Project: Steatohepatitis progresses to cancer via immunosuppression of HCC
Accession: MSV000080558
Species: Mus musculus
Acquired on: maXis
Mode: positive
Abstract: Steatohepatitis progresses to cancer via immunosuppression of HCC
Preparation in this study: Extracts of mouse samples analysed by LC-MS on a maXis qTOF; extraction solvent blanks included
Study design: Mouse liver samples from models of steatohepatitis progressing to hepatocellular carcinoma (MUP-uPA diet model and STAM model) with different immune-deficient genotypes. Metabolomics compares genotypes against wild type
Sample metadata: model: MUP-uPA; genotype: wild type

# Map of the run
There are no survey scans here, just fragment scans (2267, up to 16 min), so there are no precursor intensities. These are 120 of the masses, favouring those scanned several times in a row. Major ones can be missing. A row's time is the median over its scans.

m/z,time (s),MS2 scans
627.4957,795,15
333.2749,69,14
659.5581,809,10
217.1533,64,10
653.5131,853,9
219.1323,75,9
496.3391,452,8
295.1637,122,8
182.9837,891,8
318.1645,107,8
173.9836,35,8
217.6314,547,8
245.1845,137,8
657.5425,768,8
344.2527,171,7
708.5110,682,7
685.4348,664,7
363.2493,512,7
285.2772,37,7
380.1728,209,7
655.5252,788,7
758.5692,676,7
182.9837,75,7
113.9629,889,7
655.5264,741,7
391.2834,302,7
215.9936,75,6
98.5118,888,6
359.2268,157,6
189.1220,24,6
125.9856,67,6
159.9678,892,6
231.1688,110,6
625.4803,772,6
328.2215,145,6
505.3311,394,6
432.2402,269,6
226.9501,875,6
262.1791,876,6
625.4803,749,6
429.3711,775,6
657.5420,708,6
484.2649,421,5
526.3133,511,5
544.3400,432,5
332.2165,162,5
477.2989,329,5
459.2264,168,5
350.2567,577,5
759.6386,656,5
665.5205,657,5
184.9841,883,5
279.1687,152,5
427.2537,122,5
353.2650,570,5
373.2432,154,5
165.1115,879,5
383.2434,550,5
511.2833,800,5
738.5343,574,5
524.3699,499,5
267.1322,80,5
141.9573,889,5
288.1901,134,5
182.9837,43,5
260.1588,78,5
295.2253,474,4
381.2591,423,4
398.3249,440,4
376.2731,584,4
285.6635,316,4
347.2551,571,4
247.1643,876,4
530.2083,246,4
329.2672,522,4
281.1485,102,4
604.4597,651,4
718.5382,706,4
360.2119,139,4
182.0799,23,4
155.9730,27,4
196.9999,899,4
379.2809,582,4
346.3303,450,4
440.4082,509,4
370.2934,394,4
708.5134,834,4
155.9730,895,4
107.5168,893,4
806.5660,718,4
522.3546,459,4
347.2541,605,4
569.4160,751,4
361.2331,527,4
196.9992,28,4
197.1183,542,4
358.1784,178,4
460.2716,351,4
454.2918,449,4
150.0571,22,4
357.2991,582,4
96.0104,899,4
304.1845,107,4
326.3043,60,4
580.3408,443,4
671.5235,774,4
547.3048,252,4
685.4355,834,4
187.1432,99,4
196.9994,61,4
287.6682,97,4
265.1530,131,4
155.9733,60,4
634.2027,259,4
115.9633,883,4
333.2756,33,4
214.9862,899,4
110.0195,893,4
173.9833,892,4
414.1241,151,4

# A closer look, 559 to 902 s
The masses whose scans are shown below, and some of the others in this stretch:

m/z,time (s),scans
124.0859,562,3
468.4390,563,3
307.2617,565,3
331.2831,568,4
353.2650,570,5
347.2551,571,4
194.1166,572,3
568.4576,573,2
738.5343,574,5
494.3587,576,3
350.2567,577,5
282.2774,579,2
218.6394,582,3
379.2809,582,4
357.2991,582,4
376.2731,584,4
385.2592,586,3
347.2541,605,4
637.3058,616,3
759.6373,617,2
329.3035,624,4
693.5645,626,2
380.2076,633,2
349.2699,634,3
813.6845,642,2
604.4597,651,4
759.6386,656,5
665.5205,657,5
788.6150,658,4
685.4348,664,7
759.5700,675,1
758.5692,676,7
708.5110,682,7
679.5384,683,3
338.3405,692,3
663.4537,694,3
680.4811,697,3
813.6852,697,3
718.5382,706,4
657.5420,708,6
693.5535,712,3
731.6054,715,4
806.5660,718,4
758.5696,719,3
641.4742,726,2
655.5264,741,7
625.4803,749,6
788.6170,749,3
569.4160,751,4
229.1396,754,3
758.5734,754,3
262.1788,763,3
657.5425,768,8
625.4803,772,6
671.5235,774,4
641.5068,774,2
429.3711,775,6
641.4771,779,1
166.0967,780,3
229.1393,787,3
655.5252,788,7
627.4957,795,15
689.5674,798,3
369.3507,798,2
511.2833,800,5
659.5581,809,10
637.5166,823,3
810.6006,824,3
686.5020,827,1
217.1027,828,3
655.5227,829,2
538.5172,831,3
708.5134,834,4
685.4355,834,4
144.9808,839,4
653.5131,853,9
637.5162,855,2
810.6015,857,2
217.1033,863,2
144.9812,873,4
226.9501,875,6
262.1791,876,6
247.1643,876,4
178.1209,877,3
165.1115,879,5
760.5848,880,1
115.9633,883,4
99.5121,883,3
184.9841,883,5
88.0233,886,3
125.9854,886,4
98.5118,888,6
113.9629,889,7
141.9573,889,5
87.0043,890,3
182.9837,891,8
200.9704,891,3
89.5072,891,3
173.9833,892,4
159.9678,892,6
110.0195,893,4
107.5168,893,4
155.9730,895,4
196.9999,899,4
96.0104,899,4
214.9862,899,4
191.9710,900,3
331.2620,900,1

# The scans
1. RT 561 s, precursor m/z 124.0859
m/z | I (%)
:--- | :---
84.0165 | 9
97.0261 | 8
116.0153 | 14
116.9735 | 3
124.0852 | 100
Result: Ion formula probably C6H10N3+.

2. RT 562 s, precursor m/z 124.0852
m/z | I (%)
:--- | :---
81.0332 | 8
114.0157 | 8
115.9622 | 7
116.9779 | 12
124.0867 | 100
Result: Ion formula probably C6H10N3+. A better scan would help confirm this.

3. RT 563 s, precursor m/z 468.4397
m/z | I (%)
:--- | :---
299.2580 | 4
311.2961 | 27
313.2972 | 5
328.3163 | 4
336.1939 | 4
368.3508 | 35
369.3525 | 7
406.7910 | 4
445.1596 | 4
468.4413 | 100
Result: Ion formula probably C29H58NO3+. (p = 0.61).
Peak assignments: m/z 299.2580 C18H35O3+ loss of C11H23N; m/z 328.3163 C20H42NO2+ loss of C9H16O; m/z 368.3508 C23H46NO2+ loss of C6H12O; m/z 468.4413 C29H58NO3+ precursor
Ranked candidates for C29H57NO3 [M+H]+: CCCCCCCCCCCCCCCCCC(=O)OCCN1C(C)(C)CC(O)CC1(C)C: 14%; none of these: 86%

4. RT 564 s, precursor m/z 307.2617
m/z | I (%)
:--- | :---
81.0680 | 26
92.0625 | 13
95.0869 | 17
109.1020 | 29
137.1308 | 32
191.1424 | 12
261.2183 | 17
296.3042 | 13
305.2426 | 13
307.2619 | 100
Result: Tentatively the lipid FA 18:3 ethyl ester (C20H34O2, [M+H]+).

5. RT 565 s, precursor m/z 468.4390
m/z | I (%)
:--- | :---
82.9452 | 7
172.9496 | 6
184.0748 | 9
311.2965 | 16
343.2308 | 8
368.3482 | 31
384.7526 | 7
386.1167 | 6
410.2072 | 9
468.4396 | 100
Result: Ion formula probably C29H58NO3+.

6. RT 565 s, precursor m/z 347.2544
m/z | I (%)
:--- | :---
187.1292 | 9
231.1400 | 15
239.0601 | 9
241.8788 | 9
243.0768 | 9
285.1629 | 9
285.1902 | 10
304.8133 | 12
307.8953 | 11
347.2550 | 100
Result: Ion formula probably C22H35O3+. A better scan would help confirm this.

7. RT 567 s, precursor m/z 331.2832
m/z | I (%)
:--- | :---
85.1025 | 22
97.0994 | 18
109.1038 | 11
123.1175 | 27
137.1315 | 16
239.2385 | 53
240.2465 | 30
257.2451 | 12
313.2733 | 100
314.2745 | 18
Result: Likely the lipid MG 16:0 (C19H38O4, [M+H]+). (p = 0.73).
Peak assignments: m/z 97.0994 C7H13+; m/z 123.1175 C9H15+; m/z 137.1315 C10H17+; m/z 257.2451 C16H33O2+ loss of C3H6O2; m/z 313.2733 C19H37O3+ loss of H2O

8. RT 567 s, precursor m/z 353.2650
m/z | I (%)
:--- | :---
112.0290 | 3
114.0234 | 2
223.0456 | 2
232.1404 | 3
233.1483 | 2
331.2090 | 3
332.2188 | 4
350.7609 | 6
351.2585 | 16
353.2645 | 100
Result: Elutes with scan 7, and the two masses fit one molecule, C19H38O4, as [M+H]+ there and [M+Na]+ here. Without that clue: Ion formula probably C21H37O4+. A better scan would help confirm this.

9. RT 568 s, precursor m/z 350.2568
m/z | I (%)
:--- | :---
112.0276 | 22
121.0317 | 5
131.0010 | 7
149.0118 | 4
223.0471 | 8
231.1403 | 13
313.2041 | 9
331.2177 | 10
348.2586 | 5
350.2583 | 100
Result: No confident match or formula.

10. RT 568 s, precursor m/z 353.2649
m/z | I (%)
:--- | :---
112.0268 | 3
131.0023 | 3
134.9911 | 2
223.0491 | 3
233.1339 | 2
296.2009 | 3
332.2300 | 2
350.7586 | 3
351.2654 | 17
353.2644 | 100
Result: Elutes with scan 7, and the two masses fit one molecule, C19H38O4, as [M+H]+ there and [M+Na]+ here. From this scan alone: Ion formula probably C21H37O4+. A better scan would help confirm this.

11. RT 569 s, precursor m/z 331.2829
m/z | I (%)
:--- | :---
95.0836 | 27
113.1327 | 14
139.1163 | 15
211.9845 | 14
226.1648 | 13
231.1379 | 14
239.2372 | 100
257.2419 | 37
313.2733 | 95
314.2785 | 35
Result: Tentatively the lipid MG 16:0 (C19H38O4, [M+H]+). (p = 0.65).
Peak assignments: m/z 95.0836 C7H11+; m/z 113.1327 C8H17+; m/z 239.2372 C16H31O+ loss of C3H8O3; m/z 313.2733 C19H37O3+ loss of H2O

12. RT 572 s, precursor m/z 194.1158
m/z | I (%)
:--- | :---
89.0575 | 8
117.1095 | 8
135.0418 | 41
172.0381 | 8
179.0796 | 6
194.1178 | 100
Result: Ion formula probably C11H16NO2+. A better scan would help confirm this. (p = 0.87).
Peak assignments: m/z 135.0418 C8H7O2+ loss of C3H9N; m/z 194.1178 C11H16NO2+ precursor

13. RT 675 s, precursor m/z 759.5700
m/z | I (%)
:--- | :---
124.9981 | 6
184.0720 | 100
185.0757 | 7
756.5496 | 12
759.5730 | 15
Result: Tentatively the lipid PC 34:2 (C42H80NO8P, [M+H]+). The selected precursor is its M+1 isotope peak. (p = 0.50)

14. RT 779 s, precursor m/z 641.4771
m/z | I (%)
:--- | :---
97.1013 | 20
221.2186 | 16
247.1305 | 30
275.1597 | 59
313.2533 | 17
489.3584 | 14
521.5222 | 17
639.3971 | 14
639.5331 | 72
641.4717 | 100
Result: Small ions: 97.1013 C7H13+.

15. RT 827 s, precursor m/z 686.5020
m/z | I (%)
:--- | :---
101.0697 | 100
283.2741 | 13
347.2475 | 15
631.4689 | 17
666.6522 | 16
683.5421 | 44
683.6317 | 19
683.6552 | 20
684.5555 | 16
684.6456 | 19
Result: Small ions: 101.0697 C4H9N2O+.

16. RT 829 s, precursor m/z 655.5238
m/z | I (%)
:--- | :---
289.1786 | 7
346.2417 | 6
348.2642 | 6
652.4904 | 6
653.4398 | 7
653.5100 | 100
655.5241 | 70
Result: Ion formula probably C42H71O5+. A better scan would help confirm this.

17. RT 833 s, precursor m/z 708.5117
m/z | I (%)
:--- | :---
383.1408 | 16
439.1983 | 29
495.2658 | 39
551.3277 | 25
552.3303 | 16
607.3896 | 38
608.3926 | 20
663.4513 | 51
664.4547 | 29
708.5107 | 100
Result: Precursor loses C2H7N to 663.4513. Tentative formulas, best first: C37H75NO9P+, score 0.14.

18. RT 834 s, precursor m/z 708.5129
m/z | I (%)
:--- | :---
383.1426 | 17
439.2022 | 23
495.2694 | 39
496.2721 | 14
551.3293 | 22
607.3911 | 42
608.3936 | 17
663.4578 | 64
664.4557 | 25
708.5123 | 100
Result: Precursor loses C2H7N to 663.4578. Tentative formulas, best first: C37H75NO9P+, score 0.19.

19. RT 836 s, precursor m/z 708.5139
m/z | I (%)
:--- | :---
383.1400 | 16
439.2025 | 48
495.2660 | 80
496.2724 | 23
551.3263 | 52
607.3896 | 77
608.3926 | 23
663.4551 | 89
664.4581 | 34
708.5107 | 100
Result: Precursor loses C2H7N to 663.4551. Tentative formulas, best first: C37H75NO9P+, score 0.30.

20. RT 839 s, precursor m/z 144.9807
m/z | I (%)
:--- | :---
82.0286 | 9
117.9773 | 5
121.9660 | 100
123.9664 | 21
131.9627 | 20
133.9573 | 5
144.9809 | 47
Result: Likely inorganic or metal-containing ion. (p = 0.80)

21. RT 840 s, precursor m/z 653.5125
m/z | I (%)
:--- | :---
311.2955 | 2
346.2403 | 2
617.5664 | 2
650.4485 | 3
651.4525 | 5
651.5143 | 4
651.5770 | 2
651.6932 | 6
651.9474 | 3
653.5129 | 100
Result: Ion formula probably C40H70NaO5+. Another ion of the same compound would help confirm this.

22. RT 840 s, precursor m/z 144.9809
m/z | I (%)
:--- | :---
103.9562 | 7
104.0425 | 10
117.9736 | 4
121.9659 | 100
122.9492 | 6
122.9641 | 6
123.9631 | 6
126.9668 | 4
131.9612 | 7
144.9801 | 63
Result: Likely inorganic or metal-containing ion. (p = 0.80)

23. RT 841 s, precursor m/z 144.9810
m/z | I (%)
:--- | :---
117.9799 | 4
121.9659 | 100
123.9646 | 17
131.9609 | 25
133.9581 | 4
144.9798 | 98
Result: Likely inorganic or metal-containing ion. (p = 0.80)

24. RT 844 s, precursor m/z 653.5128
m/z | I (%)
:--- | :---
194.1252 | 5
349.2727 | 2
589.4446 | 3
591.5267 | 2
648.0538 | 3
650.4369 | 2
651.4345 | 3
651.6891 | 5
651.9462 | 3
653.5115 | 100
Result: Ion formula probably C40H70NaO5+. Another ion of the same compound would help confirm this.

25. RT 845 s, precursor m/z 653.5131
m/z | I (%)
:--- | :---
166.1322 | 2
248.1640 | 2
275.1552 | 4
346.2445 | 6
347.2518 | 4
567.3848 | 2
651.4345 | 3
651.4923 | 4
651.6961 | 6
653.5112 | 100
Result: Ion formula probably C40H70NaO5+. Another ion of the same compound would help confirm this.

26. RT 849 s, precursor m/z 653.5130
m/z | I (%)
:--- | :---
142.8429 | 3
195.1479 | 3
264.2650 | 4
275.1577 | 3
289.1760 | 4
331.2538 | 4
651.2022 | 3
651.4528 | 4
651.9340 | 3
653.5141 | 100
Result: Ion formula probably C40H70NaO5+. Another ion of the same compound would help confirm this.

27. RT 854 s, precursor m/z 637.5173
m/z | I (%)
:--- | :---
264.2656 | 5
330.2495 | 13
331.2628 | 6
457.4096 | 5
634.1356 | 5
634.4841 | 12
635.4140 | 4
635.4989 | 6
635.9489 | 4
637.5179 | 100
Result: Ion formula probably C40H70NaO4+. Another ion of the same compound would help confirm this.

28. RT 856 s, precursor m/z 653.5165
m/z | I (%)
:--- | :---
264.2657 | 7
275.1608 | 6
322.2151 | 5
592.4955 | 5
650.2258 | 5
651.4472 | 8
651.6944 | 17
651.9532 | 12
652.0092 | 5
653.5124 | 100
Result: Ion formula probably C40H70NaO5+. Another ion of the same compound would help confirm this.

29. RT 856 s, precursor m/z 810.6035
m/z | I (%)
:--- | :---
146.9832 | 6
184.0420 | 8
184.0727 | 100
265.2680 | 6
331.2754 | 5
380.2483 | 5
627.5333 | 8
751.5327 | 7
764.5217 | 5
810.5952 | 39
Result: Likely the lipid PC 38:4 (C46H84NO8P, [M+H]+). (p = 0.75).
Peak assignments: m/z 146.9832 C4H4O4P+; m/z 627.5333 C41H71O4+ loss of C5H14NO4P; m/z 810.5952 C46H85NO8P+ precursor

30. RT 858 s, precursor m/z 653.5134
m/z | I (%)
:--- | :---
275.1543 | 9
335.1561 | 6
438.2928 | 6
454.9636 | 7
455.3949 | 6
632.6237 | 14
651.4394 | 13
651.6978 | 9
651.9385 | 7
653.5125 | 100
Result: Ion formula probably C40H70NaO5+. Another ion of the same compound would help confirm this.

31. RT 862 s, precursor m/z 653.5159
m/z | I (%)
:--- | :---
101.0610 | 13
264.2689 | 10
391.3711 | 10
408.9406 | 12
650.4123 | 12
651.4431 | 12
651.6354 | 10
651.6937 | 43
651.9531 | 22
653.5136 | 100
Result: Ion formula probably C40H70NaO5+. Another ion of the same compound would help confirm this.

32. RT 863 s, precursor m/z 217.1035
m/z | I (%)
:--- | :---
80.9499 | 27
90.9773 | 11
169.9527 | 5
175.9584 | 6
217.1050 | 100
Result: Likely inorganic or metal-containing ion. A better scan would help confirm this. (p = 0.78)

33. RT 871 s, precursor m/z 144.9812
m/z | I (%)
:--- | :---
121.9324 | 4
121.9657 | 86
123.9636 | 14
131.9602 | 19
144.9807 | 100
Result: Likely inorganic or metal-containing ion. (p = 0.80)

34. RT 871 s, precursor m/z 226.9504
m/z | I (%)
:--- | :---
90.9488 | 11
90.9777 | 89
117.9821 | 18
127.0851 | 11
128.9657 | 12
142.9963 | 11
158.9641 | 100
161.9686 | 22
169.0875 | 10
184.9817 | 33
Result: Likely salt cluster ion. (p = 0.80)

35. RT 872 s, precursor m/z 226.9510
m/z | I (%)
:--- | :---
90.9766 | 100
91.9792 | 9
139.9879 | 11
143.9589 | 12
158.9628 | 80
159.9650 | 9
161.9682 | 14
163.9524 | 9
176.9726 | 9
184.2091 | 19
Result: Likely salt cluster ion. (p = 0.80)

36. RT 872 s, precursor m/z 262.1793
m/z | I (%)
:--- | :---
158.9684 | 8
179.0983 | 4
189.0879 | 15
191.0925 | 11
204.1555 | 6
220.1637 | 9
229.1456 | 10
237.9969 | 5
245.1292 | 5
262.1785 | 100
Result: Ion formula probably C16H24NO2+.

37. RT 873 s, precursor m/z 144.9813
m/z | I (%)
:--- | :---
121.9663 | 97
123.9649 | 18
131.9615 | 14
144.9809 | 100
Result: Likely inorganic or metal-containing ion. (p = 0.80)

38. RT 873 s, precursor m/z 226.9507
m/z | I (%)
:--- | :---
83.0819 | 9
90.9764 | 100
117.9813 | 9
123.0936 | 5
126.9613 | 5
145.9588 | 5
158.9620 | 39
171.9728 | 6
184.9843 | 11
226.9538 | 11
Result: Likely salt cluster ion. (p = 0.80)

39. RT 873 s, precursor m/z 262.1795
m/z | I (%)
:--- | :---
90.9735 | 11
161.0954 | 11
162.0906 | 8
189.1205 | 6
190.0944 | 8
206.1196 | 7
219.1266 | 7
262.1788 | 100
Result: Ion formula probably C16H24NO2+. A better scan would help confirm this.

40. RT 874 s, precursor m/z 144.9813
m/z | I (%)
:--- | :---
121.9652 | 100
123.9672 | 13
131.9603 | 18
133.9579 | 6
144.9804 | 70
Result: Likely inorganic or metal-containing ion. (p = 0.80)

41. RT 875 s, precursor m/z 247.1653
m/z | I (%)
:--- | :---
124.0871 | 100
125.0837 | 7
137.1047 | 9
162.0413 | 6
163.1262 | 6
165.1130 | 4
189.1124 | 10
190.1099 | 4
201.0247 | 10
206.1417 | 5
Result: Ion formula probably C12H19N6+. (p = 0.74).
Peak assignments: m/z 124.0871 C6H10N3+ loss of C6H9N3; m/z 137.1047 C8H13N2+ loss of C4H6N4; m/z 165.1130 C8H13N4+ loss of C4H6N2; m/z 189.1124 C10H13N4+ loss of C2H6N2

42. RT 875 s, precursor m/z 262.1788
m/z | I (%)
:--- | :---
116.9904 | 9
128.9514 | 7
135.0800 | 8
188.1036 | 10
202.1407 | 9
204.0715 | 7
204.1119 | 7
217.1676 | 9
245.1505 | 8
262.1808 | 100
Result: Ion formula probably C16H24NO2+. A better scan would help confirm this.

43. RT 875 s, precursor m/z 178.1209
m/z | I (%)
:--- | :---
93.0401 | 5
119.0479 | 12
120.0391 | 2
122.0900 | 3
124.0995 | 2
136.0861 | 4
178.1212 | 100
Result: The ion is C11H16NO+. A better scan would help confirm this. (p = 0.95).
Peak assignments: m/z 119.0479 C8H7O+ loss of C3H9N; m/z 178.1212 C11H16NO+ precursor

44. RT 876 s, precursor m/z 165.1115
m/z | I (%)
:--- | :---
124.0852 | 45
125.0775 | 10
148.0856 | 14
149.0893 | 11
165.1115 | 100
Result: Ion formula probably C8H13N4+. A better scan would help confirm this. (p = 0.84).
Peak assignments: m/z 124.0852 C6H10N3+ loss of C2H3N; m/z 148.0856 C8H10N3+ loss of NH3; m/z 165.1115 C8H13N4+ precursor

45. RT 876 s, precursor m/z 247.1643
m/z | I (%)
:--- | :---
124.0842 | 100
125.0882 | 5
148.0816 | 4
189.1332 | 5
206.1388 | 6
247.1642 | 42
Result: Ion formula probably C12H19N6+. A better scan would help confirm this. Some main peaks are unassigned, so the spectrum may be mixed.

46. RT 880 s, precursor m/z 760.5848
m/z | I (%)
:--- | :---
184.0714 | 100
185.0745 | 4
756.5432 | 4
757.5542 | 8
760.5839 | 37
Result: Likely formula C42H82NO8P ([M+H]+, ion C42H83NO8P+). (p = 0.92).
Peak assignments: m/z 184.0714 C5H15NO4P+; m/z 760.5839 C42H83NO8P+ precursor

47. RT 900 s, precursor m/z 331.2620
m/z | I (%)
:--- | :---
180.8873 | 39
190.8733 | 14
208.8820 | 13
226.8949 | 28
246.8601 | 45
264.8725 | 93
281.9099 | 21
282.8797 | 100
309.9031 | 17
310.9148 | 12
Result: Ion formula probably C20H36NaO2+. Another ion of the same compound would help confirm this. Some main peaks are unassigned, so the spectrum may be mixed.

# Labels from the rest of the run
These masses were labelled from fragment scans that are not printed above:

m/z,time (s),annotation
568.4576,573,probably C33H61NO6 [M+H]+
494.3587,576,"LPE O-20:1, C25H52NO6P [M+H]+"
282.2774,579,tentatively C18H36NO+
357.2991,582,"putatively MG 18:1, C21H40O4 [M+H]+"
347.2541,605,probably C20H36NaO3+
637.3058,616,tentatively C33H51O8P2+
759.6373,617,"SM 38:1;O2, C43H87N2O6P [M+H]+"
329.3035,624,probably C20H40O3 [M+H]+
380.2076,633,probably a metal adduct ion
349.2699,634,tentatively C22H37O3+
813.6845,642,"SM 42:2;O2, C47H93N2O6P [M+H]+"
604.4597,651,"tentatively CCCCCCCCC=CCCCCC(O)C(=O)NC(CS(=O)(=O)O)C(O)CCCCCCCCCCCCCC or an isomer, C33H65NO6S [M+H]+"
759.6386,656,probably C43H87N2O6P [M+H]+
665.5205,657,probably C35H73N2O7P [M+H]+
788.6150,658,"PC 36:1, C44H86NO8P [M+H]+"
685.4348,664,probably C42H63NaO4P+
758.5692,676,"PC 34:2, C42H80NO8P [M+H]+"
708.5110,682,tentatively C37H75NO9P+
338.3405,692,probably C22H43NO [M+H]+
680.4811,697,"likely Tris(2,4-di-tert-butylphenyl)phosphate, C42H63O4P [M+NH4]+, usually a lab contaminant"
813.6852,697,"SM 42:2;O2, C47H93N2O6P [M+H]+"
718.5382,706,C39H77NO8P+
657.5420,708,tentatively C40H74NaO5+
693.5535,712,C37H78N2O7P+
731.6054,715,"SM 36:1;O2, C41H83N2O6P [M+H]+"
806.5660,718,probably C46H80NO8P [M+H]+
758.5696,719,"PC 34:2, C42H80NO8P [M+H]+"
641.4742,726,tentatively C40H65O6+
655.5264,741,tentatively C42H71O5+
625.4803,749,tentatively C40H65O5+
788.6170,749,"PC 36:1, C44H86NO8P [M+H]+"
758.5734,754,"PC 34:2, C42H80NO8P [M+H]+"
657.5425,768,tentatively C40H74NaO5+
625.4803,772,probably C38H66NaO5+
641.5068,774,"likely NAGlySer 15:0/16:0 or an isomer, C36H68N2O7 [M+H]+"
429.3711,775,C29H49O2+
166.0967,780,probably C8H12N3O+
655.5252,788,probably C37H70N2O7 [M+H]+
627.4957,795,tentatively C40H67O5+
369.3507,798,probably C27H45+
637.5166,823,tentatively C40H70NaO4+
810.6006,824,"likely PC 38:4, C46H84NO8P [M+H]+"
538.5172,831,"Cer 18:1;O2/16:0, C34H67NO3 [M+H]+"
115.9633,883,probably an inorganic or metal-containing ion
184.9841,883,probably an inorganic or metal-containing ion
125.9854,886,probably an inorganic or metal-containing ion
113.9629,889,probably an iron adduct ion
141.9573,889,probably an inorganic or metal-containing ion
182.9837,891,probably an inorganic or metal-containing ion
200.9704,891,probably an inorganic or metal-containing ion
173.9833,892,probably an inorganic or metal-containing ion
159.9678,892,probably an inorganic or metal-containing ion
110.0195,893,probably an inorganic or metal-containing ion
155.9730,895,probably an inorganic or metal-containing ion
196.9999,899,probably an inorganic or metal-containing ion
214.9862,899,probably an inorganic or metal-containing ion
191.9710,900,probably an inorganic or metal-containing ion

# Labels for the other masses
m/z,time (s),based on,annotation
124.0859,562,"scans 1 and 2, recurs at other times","tentatively C6H10N3+ (perhaps background, or a peak's tail)"
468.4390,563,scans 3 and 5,tentatively C29H58NO3+
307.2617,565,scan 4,"tentatively FA 18:3 ethyl ester, C20H34O2 [M+H]+"
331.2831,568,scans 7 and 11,"likely MG 16:0, C19H38O4 [M+H]+"
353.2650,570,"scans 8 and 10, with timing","tentatively C21H37O4+, though it may just be [M+Na]+ of the molecule that gives 331.2831 (likely MG 16:0)"
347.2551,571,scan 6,tentatively C22H35O3+
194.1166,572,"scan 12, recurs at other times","tentatively C11H16NO2+ (perhaps background, or a peak's tail)"
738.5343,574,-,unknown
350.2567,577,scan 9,unknown
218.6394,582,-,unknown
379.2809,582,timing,probably [M+Na]+ of the molecule that gives 357.2991 (putatively MG 18:1)
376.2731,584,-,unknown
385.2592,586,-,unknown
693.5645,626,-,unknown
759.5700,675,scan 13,perhaps an isotope peak of C42H81NO8P+
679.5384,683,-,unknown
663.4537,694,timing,"probably [M+H]+ of the molecule that gives 680.4811 (likely Tris(2,4-di-tert-butylphenyl)phosphate), usually a lab contaminant"
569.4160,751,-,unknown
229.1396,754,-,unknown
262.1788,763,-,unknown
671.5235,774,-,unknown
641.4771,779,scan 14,unknown
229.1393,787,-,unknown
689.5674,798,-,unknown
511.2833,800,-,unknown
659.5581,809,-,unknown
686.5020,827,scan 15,unknown
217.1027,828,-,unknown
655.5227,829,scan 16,tentatively C42H71O5+
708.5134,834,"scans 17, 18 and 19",unknown
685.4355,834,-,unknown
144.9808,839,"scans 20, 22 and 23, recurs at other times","probably an inorganic or metal-containing ion (perhaps background, or a peak's tail)"
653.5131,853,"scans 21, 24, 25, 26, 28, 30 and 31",tentatively C40H70NaO5+
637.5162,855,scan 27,tentatively C40H70NaO4+
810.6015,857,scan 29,"likely PC 38:4, C46H84NO8P [M+H]+"
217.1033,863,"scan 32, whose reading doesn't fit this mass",unknown
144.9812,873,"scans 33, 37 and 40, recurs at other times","probably an inorganic or metal-containing ion (perhaps background, or a peak's tail)"
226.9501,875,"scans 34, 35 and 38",probably a salt cluster ion
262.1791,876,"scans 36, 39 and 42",tentatively C16H24NO2+
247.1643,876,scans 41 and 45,tentatively C12H19N6+
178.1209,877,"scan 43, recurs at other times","probably C11H16NO+ (perhaps background, or a peak's tail)"
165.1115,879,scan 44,tentatively C8H13N4+
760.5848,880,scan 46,probably C42H82NO8P [M+H]+
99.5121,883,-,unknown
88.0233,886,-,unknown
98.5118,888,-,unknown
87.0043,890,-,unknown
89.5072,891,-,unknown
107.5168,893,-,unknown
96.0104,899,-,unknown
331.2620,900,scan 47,tentatively C20H36NaO2+ (the spectrum may be mixed)

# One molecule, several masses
- At 582 s, 2 masses probably come from one molecule, putatively MG 18:1 (C21H40O4): 357.2991 [M+H]+ and 379.2809 [M+Na]+.
- At 697 s, 2 masses probably come from one molecule, likely Tris(2,4-di-tert-butylphenyl)phosphate (C42H63O4P), usually a lab contaminant: 680.4811 [M+NH4]+ and 663.4537 [M+H]+.